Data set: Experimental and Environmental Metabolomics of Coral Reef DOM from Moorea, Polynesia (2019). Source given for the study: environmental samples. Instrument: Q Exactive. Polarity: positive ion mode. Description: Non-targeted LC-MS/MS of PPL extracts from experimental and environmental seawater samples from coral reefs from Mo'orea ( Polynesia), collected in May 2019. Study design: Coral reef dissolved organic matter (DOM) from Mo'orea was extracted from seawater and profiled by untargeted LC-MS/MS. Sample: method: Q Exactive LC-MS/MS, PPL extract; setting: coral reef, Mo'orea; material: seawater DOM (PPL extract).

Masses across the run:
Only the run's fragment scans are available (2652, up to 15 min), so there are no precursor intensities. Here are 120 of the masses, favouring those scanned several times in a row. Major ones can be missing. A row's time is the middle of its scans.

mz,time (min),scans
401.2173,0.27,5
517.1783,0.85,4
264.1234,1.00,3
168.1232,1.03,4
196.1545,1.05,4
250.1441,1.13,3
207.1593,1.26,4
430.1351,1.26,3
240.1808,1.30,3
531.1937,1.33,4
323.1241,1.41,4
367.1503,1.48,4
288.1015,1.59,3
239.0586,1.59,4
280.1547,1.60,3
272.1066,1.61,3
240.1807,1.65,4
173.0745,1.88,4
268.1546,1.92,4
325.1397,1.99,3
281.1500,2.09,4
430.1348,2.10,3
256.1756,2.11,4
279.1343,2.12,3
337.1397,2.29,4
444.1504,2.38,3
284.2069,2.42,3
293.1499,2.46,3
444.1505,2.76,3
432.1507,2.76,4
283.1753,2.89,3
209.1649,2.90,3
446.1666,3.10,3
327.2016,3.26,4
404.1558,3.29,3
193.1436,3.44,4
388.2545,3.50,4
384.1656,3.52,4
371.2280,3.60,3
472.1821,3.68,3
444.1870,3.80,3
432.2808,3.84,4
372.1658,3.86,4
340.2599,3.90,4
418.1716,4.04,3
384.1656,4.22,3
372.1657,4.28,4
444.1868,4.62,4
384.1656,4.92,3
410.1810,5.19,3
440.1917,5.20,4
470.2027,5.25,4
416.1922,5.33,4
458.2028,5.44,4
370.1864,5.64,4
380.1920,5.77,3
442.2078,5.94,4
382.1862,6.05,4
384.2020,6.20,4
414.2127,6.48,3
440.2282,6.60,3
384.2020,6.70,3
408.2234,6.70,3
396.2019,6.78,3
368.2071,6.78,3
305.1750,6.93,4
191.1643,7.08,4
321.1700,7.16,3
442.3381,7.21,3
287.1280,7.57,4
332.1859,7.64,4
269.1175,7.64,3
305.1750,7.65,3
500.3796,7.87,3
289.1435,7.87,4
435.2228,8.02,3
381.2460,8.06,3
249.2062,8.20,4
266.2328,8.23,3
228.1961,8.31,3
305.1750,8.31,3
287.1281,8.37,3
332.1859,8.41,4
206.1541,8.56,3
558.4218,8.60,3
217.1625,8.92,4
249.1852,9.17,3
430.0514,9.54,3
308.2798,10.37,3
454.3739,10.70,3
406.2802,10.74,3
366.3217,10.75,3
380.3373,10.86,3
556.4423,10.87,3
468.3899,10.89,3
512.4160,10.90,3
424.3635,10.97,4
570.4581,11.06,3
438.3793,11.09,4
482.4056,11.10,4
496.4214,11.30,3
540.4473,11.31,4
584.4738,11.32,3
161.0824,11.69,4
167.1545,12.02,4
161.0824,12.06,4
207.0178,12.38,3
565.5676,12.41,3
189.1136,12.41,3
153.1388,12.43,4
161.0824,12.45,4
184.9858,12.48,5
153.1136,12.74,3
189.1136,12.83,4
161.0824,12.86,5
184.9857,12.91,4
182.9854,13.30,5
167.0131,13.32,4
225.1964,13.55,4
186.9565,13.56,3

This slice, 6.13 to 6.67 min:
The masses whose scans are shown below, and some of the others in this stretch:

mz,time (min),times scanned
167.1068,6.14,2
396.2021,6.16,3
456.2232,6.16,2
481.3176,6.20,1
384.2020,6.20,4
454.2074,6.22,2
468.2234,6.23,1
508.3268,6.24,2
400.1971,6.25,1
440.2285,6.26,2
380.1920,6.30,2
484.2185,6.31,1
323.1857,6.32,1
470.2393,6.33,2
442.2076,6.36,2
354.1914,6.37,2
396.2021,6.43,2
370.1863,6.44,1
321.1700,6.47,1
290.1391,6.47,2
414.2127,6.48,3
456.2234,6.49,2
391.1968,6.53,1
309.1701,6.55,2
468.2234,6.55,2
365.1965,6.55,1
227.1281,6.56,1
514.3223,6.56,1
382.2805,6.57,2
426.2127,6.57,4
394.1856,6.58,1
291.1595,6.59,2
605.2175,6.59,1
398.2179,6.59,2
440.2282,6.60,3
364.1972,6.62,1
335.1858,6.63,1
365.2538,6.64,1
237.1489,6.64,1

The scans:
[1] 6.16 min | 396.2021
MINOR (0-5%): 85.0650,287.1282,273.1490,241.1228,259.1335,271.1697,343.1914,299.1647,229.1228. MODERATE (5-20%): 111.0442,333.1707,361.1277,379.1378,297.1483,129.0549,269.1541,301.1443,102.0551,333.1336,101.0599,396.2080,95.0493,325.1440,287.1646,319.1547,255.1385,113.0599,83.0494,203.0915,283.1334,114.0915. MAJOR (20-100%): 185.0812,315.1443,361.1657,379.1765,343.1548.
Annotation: The ion is C20H30NO7+. A better scan would help confirm this.
Peak formulas, by exact mass:
- 83.0494 C5H7O+
- 85.0650 C5H9O+
- 95.0493 C6H7O+
- 101.0599 C5H9O2+
- 111.0442 C6H7O2+
- 113.0599 C6H9O2+
- 129.0549 C6H9O3+
- 185.0812 C9H13O4+
- 203.0915 C9H15O5+ (loss of C11H15NO2)
- 229.1228 C15H17O2+ (loss of C5H13NO5)
- 255.1385 C17H19O2+
- 259.1335 C16H19O3+ (loss of C4H11NO4)
- 269.1541 C18H21O2+
- 271.1697 C18H23O2+ (loss of C2H7NO5)
- 273.1490 C17H21O3+ (loss of C3H9NO4)
- 283.1334 C18H19O3+
- 287.1282 C17H19O4+
- 287.1646 C18H23O3+ (loss of C2H7NO4)
- 297.1483 C19H21O3+
- 299.1647 C19H23O3+
- 301.1443 C18H21O4+
- 315.1443 C15H23O7+ (loss of C5H7N)
- 319.1547 C18H23O5+ (loss of C2H7NO2)
- 325.1440 C20H21O4+
- 333.1336 C18H21O6+
- 333.1707 C19H25O5+ (loss of CH5NO2)
- 343.1548 C20H23O5+ (loss of 2 H2O + NH3)
- 361.1657 C20H25O6+ (loss of H2O + NH3)
- 379.1765 C20H27O7+ (loss of NH3)

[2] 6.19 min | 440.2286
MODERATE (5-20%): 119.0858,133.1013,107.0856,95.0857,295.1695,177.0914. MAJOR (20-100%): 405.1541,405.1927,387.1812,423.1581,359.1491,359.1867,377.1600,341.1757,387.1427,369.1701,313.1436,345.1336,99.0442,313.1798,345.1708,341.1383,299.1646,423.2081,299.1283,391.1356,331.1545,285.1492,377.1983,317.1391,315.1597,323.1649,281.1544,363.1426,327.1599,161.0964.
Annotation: Likely formula C22H30O8 ([M+NH4]+, ion C22H34NO8+).
Peak formulas, by exact mass:
- 95.0857 C7H11+
- 99.0442 C5H7O2+
- 107.0856 C8H11+
- 119.0858 C9H11+
- 133.1013 C10H13+
- 161.0964 C11H13O+
- 177.0914 C11H13O2+
- 281.1544 C19H21O2+
- 295.1695 C20H23O2+
- 299.1646 C19H23O3+
- 313.1436 C19H21O4+
- 313.1798 C20H25O3+
- 315.1597 C19H23O4+
- 323.1649 C21H23O3+
- 327.1599 C20H23O4+
- 331.1545 C19H23O5+
- 341.1383 C20H21O5+
- 341.1757 C21H25O4+
- 345.1336 C19H21O6+
- 345.1708 C20H25O5+
- 359.1491 C20H23O6+
- 359.1867 C21H27O5+
- 369.1701 C22H25O5+
- 377.1600 C20H25O7+
- 387.1812 C22H27O6+ (loss of 2 H2O + NH3)

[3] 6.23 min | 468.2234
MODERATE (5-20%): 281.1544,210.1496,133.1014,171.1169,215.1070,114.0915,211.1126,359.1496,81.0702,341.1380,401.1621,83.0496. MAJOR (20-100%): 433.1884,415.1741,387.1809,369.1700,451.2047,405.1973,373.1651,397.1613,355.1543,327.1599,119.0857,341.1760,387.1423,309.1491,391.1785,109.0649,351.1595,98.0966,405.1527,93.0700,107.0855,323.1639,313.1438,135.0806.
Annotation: The ion is C23H34NO9+.
Peak formulas, by exact mass:
- 81.0702 C6H9+
- 83.0496 C5H7O+
- 93.0700 C7H9+
- 107.0855 C8H11+
- 109.0649 C7H9O+
- 119.0857 C9H11+
- 133.1014 C10H13+
- 135.0806 C9H11O+
- 171.1169 C13H15+
- 210.1496 C12H20NO2+
- 211.1126 C15H15O+
- 215.1070 C14H15O2+
- 309.1491 C20H21O3+
- 323.1639 C21H23O3+
- 327.1599 C20H23O4+
- 341.1380 C20H21O5+
- 341.1760 C21H25O4+
- 351.1595 C22H23O4+
- 355.1543 C21H23O5+
- 359.1496 C20H23O6+
- 369.1700 C22H25O5+
- 373.1651 C21H25O6+
- 387.1809 C22H27O6+

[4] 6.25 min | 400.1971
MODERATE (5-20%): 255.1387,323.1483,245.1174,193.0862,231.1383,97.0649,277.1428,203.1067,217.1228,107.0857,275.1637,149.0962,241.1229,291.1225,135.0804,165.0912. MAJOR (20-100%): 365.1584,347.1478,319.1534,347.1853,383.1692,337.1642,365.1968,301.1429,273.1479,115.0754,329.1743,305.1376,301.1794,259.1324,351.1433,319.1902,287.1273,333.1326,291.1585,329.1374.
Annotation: Likely formula C19H26O8 ([M+NH4]+, ion C19H30NO8+).
Peak formulas, by exact mass:
- 97.0649 C6H9O+
- 107.0857 C8H11+
- 115.0754 C6H11O2+
- 135.0804 C9H11O+
- 149.0962 C10H13O+
- 165.0912 C10H13O2+
- 193.0862 C11H13O3+
- 203.1067 C13H15O2+ (loss of C6H15NO6)
- 217.1228 C14H17O2+ (loss of C5H13NO6)
- 231.1383 C15H19O2+ (loss of C4H11NO6)
- 241.1229 C16H17O2+
- 255.1387 C17H19O2+
- 259.1324 C16H19O3+
- 273.1479 C17H21O3+
- 275.1637 C17H23O3+ (loss of C2H7NO5)
- 277.1428 C16H21O4+ (loss of C3H9NO4)
- 287.1273 C17H19O4+
- 291.1225 C16H19O5+
- 291.1585 C17H23O4+ (loss of C2H7NO4)
- 301.1429 C18H21O4+
- 319.1534 C18H23O5+
- 337.1642 C18H25O6+ (loss of CH5NO2)
- 351.1433 C18H23O7+

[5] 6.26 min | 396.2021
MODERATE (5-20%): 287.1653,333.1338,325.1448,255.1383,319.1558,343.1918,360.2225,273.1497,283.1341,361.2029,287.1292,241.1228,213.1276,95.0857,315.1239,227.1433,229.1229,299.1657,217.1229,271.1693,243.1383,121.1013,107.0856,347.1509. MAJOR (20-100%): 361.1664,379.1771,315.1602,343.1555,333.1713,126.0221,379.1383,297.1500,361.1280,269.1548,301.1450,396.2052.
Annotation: Likely formula C20H26O7 ([M+NH4]+, ion C20H30NO7+).

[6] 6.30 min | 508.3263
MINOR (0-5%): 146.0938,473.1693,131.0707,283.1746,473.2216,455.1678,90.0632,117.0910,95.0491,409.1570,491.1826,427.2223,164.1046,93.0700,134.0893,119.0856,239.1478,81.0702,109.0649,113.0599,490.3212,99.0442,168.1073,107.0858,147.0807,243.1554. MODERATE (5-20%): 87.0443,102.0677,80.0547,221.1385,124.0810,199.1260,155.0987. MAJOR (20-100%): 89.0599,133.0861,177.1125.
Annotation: Best ion formula, uncertain: C28H46NO7+. A better scan would help confirm this.
Peak formulas, by exact mass:
- 87.0443 C4H7O2+
- 131.0707 C6H11O3+
- 283.1746 C12H27O7+

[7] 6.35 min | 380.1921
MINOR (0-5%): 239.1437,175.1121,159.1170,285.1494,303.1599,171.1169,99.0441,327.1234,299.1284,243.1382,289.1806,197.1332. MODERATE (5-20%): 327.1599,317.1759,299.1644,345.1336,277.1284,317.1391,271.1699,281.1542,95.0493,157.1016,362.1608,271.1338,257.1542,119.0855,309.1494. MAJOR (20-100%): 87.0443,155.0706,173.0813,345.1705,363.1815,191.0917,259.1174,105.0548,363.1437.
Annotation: [M+NH4]+ of C16H26O9; best candidate, uncertain: CC(O)CC(=O)OC(C)CC(=O)OC(C)CC(=O)OC(C)CC(=O)O. Class: Carboxylic acids and derivatives.
Peak formulas, by exact mass:
- 87.0443 C4H7O2+
- 95.0493 C6H7O+
- 99.0441 C5H7O2+
- 105.0548 C4H9O3+
- 119.0855 C9H11+
- 155.0706 C8H11O3+
- 157.1016 C12H13+
- 159.1170 C12H15+
- 171.1169 C13H15+
- 173.0813 C8H13O4+
- 175.1121 C12H15O+
- 191.0917 C8H15O5+ (loss of C8H15NO4)
- 197.1332 C15H17+
- 259.1174 C12H19O6+ (loss of C4H11NO3)
- 277.1284 C12H21O7+ (loss of C4H9NO2)
Ranked candidates for C16H26O9 [M+NH4]+:
- CC(O)CC(=O)OC(C)CC(=O)OC(C)CC(=O)OC(C)CC(=O)O 0.68
- not listed 0.32

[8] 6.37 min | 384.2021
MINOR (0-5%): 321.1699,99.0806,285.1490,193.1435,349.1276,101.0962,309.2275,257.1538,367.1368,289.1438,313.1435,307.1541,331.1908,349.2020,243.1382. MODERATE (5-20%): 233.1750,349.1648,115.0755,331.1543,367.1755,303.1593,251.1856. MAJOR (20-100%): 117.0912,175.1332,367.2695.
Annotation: Likely formula C19H26O7 ([M+NH4]+, ion C19H30NO7+).
Peak formulas, by exact mass:
- 115.0755 C6H11O2+
- 117.0912 C6H13O2+
- 175.1332 C9H19O3+
- 233.1750 C12H25O4+ (loss of C7H5NO3)
- 303.1593 C18H23O4+
- 331.1543 C19H23O5+ (loss of 2 H2O + NH3)
- 349.1648 C19H25O6+ (loss of H2O + NH3)
- 367.1755 C19H27O7+ (loss of NH3)

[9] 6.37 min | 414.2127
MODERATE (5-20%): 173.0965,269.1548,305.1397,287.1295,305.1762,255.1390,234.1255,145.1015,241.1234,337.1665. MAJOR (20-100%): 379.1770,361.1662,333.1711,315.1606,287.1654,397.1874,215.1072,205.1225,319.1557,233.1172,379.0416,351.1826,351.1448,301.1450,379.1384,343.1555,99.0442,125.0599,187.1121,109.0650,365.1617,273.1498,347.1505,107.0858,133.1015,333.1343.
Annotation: Likely formula C20H28O8 ([M+NH4]+, ion C20H32NO8+).
Peak formulas, by exact mass:
- 99.0442 C5H7O2+
- 107.0858 C8H11+
- 109.0650 C7H9O+
- 125.0599 C7H9O2+
- 133.1015 C10H13+
- 145.1015 C11H13+
- 173.0965 C12H13O+
- 187.1121 C13H15O+
- 205.1225 C13H17O2+
- 215.1072 C14H15O2+
- 233.1172 C14H17O3+ (loss of C6H15NO5)
- 234.1255 C14H18O3+•
- 255.1390 C17H19O2+
- 269.1548 C18H21O2+
- 273.1498 C17H21O3+
- 287.1654 C18H23O3+
- 305.1397 C17H21O5+
- 333.1343 C18H21O6+
- 343.1555 C20H23O5+
- 351.1448 C18H23O7+
- 397.1874 C20H29O8+ (loss of NH3)

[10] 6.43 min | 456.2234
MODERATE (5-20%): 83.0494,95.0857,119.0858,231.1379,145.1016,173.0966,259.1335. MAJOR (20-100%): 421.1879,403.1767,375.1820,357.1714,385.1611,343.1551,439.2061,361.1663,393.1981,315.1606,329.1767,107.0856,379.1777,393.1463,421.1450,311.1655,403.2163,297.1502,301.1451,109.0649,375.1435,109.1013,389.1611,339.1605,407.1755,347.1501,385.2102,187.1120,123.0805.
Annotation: The ion is C22H34NO9+.

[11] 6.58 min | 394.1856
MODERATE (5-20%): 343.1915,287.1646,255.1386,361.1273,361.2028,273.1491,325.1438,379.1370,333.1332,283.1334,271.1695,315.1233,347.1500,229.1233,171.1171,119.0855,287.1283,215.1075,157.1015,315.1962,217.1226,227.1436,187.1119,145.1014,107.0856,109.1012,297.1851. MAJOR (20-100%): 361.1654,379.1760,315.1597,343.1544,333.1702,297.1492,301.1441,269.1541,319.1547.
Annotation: Best ion formula, uncertain: C20H28NO7+.
Peak formulas, by exact mass:
- 107.0856 C8H11+
- 109.1012 C8H13+
- 119.0855 C9H11+
- 145.1014 C11H13+
- 157.1015 C12H13+
- 171.1171 C13H15+
- 187.1119 C13H15O+
- 215.1075 C14H15O2+ (loss of C6H13NO5)
- 217.1226 C14H17O2+ (loss of C6H11NO5)
- 227.1436 C16H19O+ (loss of C4H9NO6)
- 229.1233 C15H17O2+ (loss of C5H11NO5)
- 255.1386 C17H19O2+ (loss of C3H9NO5)
- 269.1541 C18H21O2+ (loss of C2H7NO5)
- 271.1695 C18H23O2+ (loss of C2H5NO5)
- 273.1491 C17H21O3+ (loss of C3H7NO4)
- 283.1334 C18H19O3+
- 287.1283 C17H19O4+ (loss of C3H9NO3)
- 287.1646 C18H23O3+ (loss of C2H5NO4)
- 297.1492 C19H21O3+
- 301.1441 C18H21O4+ (loss of C2H7NO3)
- 315.1233 C18H19O5+
- 315.1597 C19H23O4+ (loss of CH5NO3)
- 319.1547 C18H23O5+ (loss of C2H5NO2)
- 333.1332 C18H21O6+ (loss of C2H7NO)
- 333.1702 C19H25O5+ (loss of CH3NO2)
- 347.1500 C19H23O6+ (loss of CH5NO)

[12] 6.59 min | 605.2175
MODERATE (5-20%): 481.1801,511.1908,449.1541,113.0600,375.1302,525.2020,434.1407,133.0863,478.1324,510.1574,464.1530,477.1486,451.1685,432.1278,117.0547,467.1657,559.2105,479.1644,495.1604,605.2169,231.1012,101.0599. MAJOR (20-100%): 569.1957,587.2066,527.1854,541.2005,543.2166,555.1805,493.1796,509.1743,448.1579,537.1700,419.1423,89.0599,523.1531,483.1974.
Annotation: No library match. Candidate ion formulas, none certain: C23H38N2NaO15+, score 0.13. Neutral losses: H2O to 587.2066, 2 H2O to 569.1957, CH2O2 + H2O to 541.2005. Fragments with one fitting formula: 133.0863 C6H13O3+, 117.0547 C5H9O3+, 113.0600 C6H9O2+, 101.0599 C5H9O2+, 89.0599 C4H9O2+.

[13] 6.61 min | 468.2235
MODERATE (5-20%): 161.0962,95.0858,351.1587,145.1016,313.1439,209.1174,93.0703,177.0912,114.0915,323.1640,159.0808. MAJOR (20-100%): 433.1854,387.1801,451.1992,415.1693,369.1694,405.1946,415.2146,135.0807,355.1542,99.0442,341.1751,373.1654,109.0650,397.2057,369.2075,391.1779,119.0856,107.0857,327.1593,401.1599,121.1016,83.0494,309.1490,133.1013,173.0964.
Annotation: Likely formula C23H30O9 ([M+NH4]+, ion C23H34NO9+). A better scan would help confirm this.
Peak formulas, by exact mass:
- 83.0494 C5H7O+
- 93.0703 C7H9+
- 95.0858 C7H11+
- 99.0442 C5H7O2+
- 107.0857 C8H11+
- 109.0650 C7H9O+
- 119.0856 C9H11+
- 121.1016 C9H13+
- 133.1013 C10H13+
- 135.0807 C9H11O+
- 145.1016 C11H13+
- 159.0808 C11H11O+
- 161.0962 C11H13O+
- 173.0964 C12H13O+
- 177.0912 C11H13O2+
- 209.1174 C12H17O3+
- 309.1490 C20H21O3+
- 323.1640 C21H23O3+
- 327.1593 C20H23O4+
- 341.1751 C21H25O4+
- 351.1587 C22H23O4+
- 355.1542 C21H23O5+
- 369.1694 C22H25O5+
- 373.1654 C21H25O6+
- 387.1801 C22H27O6+
- 401.1599 C22H25O7+
- 433.1854 C23H29O8+ (loss of H2O + NH3)

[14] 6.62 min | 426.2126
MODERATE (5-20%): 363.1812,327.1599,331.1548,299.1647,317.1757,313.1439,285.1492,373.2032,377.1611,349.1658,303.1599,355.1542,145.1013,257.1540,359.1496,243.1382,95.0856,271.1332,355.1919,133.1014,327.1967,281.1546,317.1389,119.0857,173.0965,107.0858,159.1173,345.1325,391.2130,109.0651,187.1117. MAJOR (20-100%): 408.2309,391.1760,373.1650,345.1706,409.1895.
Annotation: Likely formula C21H28O8 ([M+NH4]+, ion C21H32NO8+).
Peak formulas, by exact mass:
- 95.0856 C7H11+
- 107.0858 C8H11+
- 109.0651 C7H9O+
- 119.0857 C9H11+
- 133.1014 C10H13+
- 145.1013 C11H13+
- 159.1173 C12H15+
- 173.0965 C12H13O+
- 187.1117 C13H15O+
- 243.1382 C16H19O2+ (loss of C5H13NO6)
- 257.1540 C17H21O2+ (loss of C4H11NO6)
- 281.1546 C19H21O2+
- 285.1492 C18H21O3+
- 299.1647 C19H23O3+
- 303.1599 C18H23O4+ (loss of C3H9NO4)
- 313.1439 C19H21O4+
- 317.1389 C18H21O5+
- 317.1757 C19H25O4+ (loss of C2H7NO4)
- 327.1599 C20H23O4+
- 331.1548 C19H23O5+
- 345.1706 C20H25O5+
- 349.1658 C19H25O6+ (loss of C2H7NO2)
- 355.1542 C21H23O5+
- 359.1496 C20H23O6+
- 363.1812 C20H27O6+ (loss of CH5NO2)
- 373.1650 C21H25O6+ (loss of 2 H2O + NH3)
- 377.1611 C20H25O7+
- 391.1760 C21H27O7+ (loss of H2O + NH3)

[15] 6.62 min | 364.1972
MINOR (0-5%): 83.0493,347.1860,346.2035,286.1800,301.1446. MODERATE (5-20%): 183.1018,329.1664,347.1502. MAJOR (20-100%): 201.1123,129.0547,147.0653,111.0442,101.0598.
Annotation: Tentatively 6-[4-(5-carboxypentanoyloxy)butoxy]-6-oxohexanoic acid, O=C(O)CCCCC(=O)OCCCCOC(=O)CCCCC(=O)O or a related isomer (C16H26O8, [M+NH4]+). Class: Carboxylic acids and derivatives.
Peak formulas, by exact mass:
- 83.0493 C5H7O+
- 101.0598 C5H9O2+
- 111.0442 C6H7O2+
- 129.0547 C6H9O3+
- 147.0653 C6H11O4+
- 183.1018 C10H15O3+ (loss of C6H15NO5)
- 201.1123 C10H17O4+ (loss of C6H13NO4)
Ranked candidates for C16H26O8 [M+NH4]+:
- 6-[4-(5-carboxypentanoyloxy)butoxy]-6-oxohexanoic acid, O=C(O)CCCCC(=O)OCCCCOC(=O)CCCCC(=O)O 0.41
- 6-[3-(5-carboxypentanoyloxy)butoxy]-6-oxohexanoic acid, CC(CCOC(=O)CCCCC(=O)O)OC(=O)CCCCC(=O)O 0.15
- not listed 0.44

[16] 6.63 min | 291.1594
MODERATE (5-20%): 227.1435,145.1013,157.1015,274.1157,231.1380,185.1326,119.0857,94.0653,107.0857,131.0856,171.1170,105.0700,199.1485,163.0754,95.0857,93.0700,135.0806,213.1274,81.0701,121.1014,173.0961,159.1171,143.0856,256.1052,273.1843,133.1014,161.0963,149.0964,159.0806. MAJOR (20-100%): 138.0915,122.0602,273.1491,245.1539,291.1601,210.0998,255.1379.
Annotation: The ion is C17H23O4+. May be an in-source fragment.
Peak formulas, by exact mass:
- 81.0701 C6H9+
- 93.0700 C7H9+ (loss of C10H14O4)
- 95.0857 C7H11+ (loss of C10H12O4)
- 105.0700 C8H9+ (loss of C9H14O4)
- 107.0857 C8H11+ (loss of C9H12O4)
- 119.0857 C9H11+ (loss of C8H12O4)
- 121.1014 C9H13+ (loss of C8H10O4)
- 131.0856 C10H11+ (loss of C7H12O4)
- 133.1014 C10H13+ (loss of C7H10O4)
- 135.0806 C9H11O+ (loss of C8H12O3)
- 143.0856 C11H11+ (loss of C6H12O4)
- 145.1013 C11H13+ (loss of C6H10O4)
- 149.0964 C10H13O+ (loss of C7H10O3)
- 157.1015 C12H13+ (loss of C5H10O4)
- 159.0806 C11H11O+ (loss of C6H12O3)
- 159.1171 C12H15+ (loss of C5H8O4)
- 161.0963 C11H13O+ (loss of C6H10O3)
- 163.0754 C10H11O2+ (loss of C7H12O2)
- 171.1170 C13H15+ (loss of C4H8O4)
- 173.0961 C12H13O+ (loss of C5H10O3)
- 185.1326 C14H17+ (loss of C3H6O4)
- 199.1485 C15H19+ (loss of C2H4O4)
- 213.1274 C15H17O+ (loss of C2H6O3)
- 227.1435 C16H19O+ (loss of CH2O2 + H2O)
- 231.1380 C15H19O2+ (loss of C2H4O2)
- 245.1539 C16H21O2+ (loss of CH2O2)
- 255.1379 C17H19O2+ (loss of 2 H2O)
- 273.1491 C17H21O3+ (loss of H2O)
- 291.1601 C17H23O4+ (precursor)

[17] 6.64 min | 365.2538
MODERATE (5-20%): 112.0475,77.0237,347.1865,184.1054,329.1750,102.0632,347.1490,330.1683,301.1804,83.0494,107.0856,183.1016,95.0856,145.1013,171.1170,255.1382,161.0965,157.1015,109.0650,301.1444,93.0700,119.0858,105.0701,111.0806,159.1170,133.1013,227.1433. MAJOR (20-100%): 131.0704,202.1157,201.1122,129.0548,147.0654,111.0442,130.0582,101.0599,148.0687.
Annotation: Best ion formula, uncertain: C18H37O7+. Another ion of the same compound would help confirm this.
Peak formulas, by exact mass:
- 77.0237 C2H5O3+
- 83.0494 C5H7O+
- 93.0700 C7H9+
- 95.0856 C7H11+
- 101.0599 C5H9O2+
- 105.0701 C8H9+
- 107.0856 C8H11+
- 109.0650 C7H9O+
- 111.0442 C6H7O2+
- 111.0806 C7H11O+
- 119.0858 C9H11+
- 129.0548 C6H9O3+
- 131.0704 C6H11O3+
- 133.1013 C10H13+
- 145.1013 C11H13+
- 147.0654 C6H11O4+
- 157.1015 C12H13+
- 159.1170 C12H15+
- 161.0965 C11H13O+
- 171.1170 C13H15+
- 183.1016 C10H15O3+

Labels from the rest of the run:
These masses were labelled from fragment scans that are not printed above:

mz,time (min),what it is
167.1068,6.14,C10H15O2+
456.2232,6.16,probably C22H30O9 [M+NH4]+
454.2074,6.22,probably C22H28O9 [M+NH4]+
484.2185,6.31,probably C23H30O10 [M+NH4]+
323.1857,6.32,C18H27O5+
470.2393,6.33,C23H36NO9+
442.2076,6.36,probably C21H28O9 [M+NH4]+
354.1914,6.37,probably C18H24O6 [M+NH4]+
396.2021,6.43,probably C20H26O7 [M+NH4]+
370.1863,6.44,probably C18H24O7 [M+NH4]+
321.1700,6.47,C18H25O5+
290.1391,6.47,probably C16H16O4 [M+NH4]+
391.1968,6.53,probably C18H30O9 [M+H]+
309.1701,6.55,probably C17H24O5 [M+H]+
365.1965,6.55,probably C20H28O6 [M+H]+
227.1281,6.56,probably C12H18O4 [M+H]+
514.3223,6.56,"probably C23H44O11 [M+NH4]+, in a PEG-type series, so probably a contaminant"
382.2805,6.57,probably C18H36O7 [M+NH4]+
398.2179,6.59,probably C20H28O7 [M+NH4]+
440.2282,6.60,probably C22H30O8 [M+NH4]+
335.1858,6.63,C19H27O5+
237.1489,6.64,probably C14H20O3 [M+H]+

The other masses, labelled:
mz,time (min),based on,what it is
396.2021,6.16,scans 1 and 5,probably C20H26O7 [M+NH4]+
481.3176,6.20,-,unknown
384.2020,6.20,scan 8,probably C19H26O7 [M+NH4]+
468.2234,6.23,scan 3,C23H34NO9+
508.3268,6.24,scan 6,tentatively C28H46NO7+
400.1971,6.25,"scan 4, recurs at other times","probably C19H26O8 [M+NH4]+ (perhaps background, or a peak's tail)"
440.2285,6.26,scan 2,probably C22H30O8 [M+NH4]+
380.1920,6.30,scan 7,"tentatively CC(O)CC(=O)OC(C)CC(=O)OC(C)CC(=O)OC(C)CC(=O)O, C16H26O9 [M+NH4]+"
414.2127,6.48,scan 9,probably C20H28O8 [M+NH4]+
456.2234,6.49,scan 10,probably C22H34NO9+
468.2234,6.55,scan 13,probably C23H30O9 [M+NH4]+
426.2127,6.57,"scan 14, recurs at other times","probably C21H28O8 [M+NH4]+ (perhaps background, or a peak's tail)"
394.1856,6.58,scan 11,tentatively C20H28NO7+
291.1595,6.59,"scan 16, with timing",probably [M+H-H2O]+ of the molecule that gives 309.1701 (C17H24O5)
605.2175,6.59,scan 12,unknown
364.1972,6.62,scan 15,"tentatively 6-[4-(5-carboxypentanoyloxy)butoxy]-6-oxohexanoic acid or an isomer, C16H26O8 [M+NH4]+, usually a lab contaminant"
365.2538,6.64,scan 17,tentatively C18H37O7+

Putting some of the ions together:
- At 6.55 min, 2 masses probably come from one molecule, C17H24O5: 309.1701 [M+H]+ and 291.1595 [M+H-H2O]+.